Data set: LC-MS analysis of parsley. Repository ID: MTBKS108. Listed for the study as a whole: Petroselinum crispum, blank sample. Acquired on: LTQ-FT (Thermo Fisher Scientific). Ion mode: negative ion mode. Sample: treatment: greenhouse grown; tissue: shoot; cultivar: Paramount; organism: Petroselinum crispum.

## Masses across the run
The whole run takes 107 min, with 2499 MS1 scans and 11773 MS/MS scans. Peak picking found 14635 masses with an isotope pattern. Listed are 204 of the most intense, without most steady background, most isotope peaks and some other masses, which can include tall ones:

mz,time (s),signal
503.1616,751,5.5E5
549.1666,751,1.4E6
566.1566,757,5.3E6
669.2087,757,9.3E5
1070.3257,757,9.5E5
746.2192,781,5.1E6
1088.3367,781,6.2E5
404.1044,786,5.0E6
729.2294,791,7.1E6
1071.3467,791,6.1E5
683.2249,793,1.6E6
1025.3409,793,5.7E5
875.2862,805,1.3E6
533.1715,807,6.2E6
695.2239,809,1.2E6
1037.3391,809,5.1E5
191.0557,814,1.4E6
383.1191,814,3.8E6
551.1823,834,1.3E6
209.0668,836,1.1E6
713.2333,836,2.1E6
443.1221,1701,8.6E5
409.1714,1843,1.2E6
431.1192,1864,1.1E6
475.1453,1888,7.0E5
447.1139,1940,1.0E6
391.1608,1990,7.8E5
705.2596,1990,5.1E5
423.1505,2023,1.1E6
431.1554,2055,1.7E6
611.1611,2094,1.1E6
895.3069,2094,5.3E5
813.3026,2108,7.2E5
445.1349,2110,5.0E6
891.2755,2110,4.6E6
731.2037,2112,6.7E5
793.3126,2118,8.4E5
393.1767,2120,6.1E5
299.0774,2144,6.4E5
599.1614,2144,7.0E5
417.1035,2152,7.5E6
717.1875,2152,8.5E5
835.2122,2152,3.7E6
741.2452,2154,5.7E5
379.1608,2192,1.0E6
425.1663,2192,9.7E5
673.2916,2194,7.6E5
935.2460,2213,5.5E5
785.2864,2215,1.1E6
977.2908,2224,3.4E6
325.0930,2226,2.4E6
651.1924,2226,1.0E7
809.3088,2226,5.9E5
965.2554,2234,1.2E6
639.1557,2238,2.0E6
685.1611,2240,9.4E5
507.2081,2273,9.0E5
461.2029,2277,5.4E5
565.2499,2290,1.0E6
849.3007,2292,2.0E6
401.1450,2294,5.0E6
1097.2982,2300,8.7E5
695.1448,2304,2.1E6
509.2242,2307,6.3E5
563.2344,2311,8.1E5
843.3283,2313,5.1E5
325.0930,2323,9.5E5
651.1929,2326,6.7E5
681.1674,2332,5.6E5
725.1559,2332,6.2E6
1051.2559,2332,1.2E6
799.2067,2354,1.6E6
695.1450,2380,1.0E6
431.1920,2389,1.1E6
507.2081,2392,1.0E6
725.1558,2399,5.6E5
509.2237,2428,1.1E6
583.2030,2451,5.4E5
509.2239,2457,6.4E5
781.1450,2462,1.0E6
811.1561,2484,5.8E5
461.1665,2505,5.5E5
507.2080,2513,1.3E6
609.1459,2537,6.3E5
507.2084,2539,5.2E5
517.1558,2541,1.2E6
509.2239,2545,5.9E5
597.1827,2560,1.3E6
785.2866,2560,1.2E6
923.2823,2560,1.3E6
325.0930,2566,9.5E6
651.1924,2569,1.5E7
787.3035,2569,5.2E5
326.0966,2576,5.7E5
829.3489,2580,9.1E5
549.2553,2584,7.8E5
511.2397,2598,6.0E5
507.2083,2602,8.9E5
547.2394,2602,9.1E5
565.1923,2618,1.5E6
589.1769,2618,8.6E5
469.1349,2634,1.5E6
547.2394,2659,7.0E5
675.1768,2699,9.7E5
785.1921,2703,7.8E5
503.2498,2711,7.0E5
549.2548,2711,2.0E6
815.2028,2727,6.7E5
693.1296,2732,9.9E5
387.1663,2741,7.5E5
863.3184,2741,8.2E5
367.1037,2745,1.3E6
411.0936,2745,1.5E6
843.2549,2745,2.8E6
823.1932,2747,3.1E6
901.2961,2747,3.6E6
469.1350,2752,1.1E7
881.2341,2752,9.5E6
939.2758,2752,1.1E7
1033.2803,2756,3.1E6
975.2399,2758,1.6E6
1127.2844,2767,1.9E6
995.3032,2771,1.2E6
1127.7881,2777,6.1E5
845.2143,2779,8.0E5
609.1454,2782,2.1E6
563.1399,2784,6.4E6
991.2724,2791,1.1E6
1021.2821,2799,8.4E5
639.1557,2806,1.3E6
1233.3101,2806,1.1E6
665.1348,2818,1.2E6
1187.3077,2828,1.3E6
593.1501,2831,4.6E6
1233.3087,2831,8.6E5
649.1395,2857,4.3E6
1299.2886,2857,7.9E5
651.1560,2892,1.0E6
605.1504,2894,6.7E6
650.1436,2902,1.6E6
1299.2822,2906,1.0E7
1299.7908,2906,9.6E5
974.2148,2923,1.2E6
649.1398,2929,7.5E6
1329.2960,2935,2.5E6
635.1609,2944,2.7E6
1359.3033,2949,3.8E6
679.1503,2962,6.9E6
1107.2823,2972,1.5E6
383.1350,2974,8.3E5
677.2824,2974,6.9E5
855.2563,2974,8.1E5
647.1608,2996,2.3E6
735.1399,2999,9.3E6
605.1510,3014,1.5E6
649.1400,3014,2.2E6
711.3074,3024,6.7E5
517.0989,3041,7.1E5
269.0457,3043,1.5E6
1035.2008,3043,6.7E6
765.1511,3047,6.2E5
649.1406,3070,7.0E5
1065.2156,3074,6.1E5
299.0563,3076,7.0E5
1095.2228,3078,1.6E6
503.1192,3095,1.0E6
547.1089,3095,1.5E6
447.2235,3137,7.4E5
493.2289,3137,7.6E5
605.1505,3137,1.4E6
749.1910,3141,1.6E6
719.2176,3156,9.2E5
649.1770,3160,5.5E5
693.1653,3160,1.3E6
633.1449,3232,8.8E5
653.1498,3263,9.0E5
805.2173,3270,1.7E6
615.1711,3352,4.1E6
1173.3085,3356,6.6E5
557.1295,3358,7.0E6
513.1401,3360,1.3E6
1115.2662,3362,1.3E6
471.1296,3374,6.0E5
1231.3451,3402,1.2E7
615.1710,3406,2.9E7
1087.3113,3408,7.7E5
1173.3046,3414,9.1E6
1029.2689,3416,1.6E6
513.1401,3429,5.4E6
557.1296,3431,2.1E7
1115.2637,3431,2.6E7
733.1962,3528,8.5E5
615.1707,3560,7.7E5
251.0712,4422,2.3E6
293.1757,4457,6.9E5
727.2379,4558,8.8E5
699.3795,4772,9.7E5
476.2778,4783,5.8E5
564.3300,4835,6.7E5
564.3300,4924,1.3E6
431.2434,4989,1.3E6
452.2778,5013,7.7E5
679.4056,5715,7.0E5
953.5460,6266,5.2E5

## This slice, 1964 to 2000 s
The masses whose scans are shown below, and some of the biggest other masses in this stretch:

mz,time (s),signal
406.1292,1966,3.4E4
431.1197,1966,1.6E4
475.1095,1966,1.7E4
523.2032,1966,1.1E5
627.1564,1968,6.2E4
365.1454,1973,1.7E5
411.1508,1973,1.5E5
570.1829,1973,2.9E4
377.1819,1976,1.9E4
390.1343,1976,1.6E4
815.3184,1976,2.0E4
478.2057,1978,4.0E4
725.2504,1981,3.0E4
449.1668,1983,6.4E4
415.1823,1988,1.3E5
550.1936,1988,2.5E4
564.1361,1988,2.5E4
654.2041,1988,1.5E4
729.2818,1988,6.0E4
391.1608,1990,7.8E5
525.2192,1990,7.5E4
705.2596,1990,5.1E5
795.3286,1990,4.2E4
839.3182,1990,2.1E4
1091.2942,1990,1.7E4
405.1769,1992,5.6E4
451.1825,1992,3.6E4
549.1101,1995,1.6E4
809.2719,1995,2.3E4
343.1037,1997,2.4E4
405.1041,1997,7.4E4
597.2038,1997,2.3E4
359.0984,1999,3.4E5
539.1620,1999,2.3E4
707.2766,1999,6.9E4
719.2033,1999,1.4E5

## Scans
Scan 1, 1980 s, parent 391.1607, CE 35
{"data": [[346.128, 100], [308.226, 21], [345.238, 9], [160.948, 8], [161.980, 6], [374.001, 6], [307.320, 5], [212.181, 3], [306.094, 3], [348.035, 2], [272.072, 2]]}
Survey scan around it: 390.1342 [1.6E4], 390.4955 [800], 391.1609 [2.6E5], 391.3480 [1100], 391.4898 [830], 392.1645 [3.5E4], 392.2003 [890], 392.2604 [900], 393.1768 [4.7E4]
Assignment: Composition C17H27O10-; not identified further. This scan alone may not settle the call.
Peak assignments:
  346.128 C15H22O9-•

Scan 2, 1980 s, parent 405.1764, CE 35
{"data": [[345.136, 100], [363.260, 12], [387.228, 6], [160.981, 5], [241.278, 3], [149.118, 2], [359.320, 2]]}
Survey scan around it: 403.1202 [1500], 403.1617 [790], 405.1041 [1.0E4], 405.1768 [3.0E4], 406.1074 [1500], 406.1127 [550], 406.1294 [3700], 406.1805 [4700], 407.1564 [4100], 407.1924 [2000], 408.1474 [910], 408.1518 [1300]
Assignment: Ion formula probably C18H29O10-. This scan alone may not settle the call. Much of the strong signal is not assigned to this ion.

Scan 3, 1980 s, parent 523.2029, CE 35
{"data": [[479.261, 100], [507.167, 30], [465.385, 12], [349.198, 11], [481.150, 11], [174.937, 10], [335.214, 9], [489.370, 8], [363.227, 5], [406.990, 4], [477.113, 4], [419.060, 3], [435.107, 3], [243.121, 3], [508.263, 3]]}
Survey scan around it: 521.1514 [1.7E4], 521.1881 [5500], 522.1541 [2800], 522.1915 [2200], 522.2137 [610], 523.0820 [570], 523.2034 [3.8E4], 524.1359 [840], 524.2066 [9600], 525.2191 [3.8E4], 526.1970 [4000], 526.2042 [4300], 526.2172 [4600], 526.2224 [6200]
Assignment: Ion formula probably C22H35O14-. This scan alone may not settle the call. Much of the strong signal is not assigned to this ion.

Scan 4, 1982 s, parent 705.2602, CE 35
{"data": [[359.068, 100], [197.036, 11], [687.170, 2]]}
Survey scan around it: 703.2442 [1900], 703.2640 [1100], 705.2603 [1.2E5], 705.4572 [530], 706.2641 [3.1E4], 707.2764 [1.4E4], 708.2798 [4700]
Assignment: Ion formula probably C31H45O18-. This scan alone may not settle the call.

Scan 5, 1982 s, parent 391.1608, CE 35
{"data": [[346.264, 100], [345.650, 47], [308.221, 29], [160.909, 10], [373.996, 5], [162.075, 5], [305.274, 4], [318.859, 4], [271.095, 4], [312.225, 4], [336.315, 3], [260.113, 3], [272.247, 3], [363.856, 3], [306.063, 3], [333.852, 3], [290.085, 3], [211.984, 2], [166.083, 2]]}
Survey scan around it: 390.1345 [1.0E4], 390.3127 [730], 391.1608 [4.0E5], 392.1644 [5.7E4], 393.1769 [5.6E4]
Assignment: Composition C17H27O10-; not identified further. This scan alone may not settle the call. Much of the strong signal is not assigned to this ion.

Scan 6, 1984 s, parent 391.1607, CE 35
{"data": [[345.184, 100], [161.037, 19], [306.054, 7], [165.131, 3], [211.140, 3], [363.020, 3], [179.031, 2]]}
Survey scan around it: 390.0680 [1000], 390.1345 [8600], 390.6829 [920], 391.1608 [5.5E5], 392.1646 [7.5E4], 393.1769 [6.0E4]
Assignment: Composition C17H27O10-; not identified further. This scan alone may not settle the call. Much of the strong signal is not assigned to this ion.

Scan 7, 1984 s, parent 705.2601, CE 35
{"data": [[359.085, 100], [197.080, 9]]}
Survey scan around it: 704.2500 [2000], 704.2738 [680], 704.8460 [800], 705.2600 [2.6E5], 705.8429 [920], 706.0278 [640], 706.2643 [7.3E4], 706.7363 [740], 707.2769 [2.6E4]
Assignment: Ion formula probably C31H45O18-. This scan alone may not settle the call.

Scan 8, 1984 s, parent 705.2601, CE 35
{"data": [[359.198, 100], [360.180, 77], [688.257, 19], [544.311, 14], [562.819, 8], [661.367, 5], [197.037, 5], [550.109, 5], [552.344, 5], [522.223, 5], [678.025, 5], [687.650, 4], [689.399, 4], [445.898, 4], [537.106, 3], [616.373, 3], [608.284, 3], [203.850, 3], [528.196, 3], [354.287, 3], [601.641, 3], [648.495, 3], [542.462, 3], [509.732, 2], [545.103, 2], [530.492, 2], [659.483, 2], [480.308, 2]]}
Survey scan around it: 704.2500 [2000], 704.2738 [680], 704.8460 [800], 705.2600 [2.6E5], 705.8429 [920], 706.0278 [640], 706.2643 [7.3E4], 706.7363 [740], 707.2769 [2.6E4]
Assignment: Ion formula probably C31H45O18-. This scan alone may not settle the call.

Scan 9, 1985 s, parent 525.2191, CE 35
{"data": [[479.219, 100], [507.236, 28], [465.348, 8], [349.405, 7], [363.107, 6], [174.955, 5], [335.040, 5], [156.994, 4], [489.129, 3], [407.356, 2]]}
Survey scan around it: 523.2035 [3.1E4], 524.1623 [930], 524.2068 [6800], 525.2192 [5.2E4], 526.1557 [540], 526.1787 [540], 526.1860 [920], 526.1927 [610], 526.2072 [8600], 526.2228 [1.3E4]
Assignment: Ion formula probably C22H37O14-.

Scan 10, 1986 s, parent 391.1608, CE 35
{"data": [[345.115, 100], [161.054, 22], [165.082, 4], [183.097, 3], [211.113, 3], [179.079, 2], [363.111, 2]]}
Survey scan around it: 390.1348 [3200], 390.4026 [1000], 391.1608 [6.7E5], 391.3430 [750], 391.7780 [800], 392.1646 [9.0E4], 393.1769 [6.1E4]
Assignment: Composition C17H27O10-; not identified further. This scan alone may not settle the call. Much of the strong signal is not assigned to this ion.

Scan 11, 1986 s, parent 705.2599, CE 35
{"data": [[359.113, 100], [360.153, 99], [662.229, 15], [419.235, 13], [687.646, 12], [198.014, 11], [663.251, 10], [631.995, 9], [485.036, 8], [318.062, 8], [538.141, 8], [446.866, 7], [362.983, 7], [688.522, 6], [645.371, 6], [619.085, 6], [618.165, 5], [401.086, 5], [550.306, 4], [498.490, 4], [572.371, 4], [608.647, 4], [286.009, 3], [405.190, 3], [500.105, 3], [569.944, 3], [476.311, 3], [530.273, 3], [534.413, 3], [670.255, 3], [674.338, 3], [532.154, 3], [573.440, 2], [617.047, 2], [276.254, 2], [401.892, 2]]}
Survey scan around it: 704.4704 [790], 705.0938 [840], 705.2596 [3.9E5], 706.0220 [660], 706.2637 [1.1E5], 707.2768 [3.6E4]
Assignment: Ion formula probably C31H45O18-. This scan alone may not settle the call.
Peak assignments:
  359.113 C19H19O7-
  360.153 C27H20O-•
  362.983 C11H7O14-
  663.251 C29H43O17- (C2H2O lost)

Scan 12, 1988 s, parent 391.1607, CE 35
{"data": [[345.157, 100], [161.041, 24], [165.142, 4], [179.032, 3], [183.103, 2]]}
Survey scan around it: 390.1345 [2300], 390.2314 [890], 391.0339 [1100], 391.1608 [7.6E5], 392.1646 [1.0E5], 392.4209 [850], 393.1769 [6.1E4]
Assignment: Composition C17H27O10-; not identified further.
Peak assignments:
  345.157 C16H25O8- (CH2O2 lost)

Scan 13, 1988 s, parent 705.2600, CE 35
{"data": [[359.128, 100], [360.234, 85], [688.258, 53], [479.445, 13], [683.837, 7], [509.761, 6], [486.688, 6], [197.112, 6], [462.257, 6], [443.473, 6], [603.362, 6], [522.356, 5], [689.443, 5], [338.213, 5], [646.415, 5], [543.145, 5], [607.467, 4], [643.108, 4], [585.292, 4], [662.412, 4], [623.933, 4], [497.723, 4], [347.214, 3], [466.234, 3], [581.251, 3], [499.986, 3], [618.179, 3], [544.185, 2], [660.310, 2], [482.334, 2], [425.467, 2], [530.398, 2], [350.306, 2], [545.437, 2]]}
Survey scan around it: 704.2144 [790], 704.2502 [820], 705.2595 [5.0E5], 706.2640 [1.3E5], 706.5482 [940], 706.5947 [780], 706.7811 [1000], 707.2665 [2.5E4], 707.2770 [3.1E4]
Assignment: Ion formula probably C31H45O18-. This scan alone may not settle the call.
Peak assignments:
  359.128 C23H19O4-
  688.258 C31H44O17-•

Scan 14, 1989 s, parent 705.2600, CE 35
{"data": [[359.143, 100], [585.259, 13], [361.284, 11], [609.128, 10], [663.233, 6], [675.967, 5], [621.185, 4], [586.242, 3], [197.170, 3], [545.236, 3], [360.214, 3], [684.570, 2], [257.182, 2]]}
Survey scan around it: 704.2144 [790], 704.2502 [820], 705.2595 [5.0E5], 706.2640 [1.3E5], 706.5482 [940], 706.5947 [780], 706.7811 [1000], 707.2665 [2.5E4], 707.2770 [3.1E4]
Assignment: Ion formula probably C31H45O18-. This scan alone may not settle the call.
Peak assignments:
  359.143 C27H19O-

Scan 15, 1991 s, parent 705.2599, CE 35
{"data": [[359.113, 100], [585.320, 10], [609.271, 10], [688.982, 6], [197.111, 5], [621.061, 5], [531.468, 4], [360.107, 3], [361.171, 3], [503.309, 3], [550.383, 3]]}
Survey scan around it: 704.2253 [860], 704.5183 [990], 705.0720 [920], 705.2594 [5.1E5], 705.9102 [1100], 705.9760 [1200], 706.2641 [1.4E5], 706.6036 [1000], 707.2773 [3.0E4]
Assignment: Ion formula probably C31H45O18-. This scan alone may not settle the call.
Peak assignments:
  359.113 C19H19O7-

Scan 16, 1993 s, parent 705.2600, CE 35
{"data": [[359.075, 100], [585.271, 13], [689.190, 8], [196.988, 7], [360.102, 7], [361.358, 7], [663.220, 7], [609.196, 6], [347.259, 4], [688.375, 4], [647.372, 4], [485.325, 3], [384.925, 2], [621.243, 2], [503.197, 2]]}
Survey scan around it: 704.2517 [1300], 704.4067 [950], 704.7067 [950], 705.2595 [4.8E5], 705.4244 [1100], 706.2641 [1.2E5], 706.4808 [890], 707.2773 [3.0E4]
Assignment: Ion formula probably C31H45O18-. This scan alone may not settle the call.

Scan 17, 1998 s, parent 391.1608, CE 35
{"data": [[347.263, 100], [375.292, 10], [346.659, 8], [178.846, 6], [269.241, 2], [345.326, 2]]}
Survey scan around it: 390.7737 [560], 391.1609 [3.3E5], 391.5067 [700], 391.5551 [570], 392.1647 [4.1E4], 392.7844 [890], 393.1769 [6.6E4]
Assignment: Composition C17H27O10-; not identified further. This scan alone may not settle the call. Much of the strong signal is not assigned to this ion.

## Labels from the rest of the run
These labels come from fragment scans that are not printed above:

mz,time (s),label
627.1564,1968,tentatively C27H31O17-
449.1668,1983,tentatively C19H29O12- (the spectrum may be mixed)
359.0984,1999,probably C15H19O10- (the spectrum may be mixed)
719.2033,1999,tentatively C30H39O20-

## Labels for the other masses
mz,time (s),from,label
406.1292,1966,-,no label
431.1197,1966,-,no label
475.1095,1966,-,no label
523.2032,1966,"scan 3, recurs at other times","tentatively C22H35O14- (the spectrum may be mixed) (perhaps background, or a peak's tail)"
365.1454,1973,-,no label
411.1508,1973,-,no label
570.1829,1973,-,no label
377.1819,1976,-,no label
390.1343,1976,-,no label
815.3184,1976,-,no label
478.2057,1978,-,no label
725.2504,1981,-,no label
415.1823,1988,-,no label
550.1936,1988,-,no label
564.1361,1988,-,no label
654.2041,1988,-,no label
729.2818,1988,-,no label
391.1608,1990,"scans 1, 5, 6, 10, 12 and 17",probably C17H27O10-
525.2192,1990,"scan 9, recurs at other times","tentatively C22H37O14- (perhaps background, or a peak's tail)"
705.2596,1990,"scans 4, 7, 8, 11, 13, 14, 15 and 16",tentatively C31H45O18-
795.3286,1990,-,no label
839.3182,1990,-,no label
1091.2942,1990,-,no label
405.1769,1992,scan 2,tentatively C18H29O10- (the spectrum may be mixed)
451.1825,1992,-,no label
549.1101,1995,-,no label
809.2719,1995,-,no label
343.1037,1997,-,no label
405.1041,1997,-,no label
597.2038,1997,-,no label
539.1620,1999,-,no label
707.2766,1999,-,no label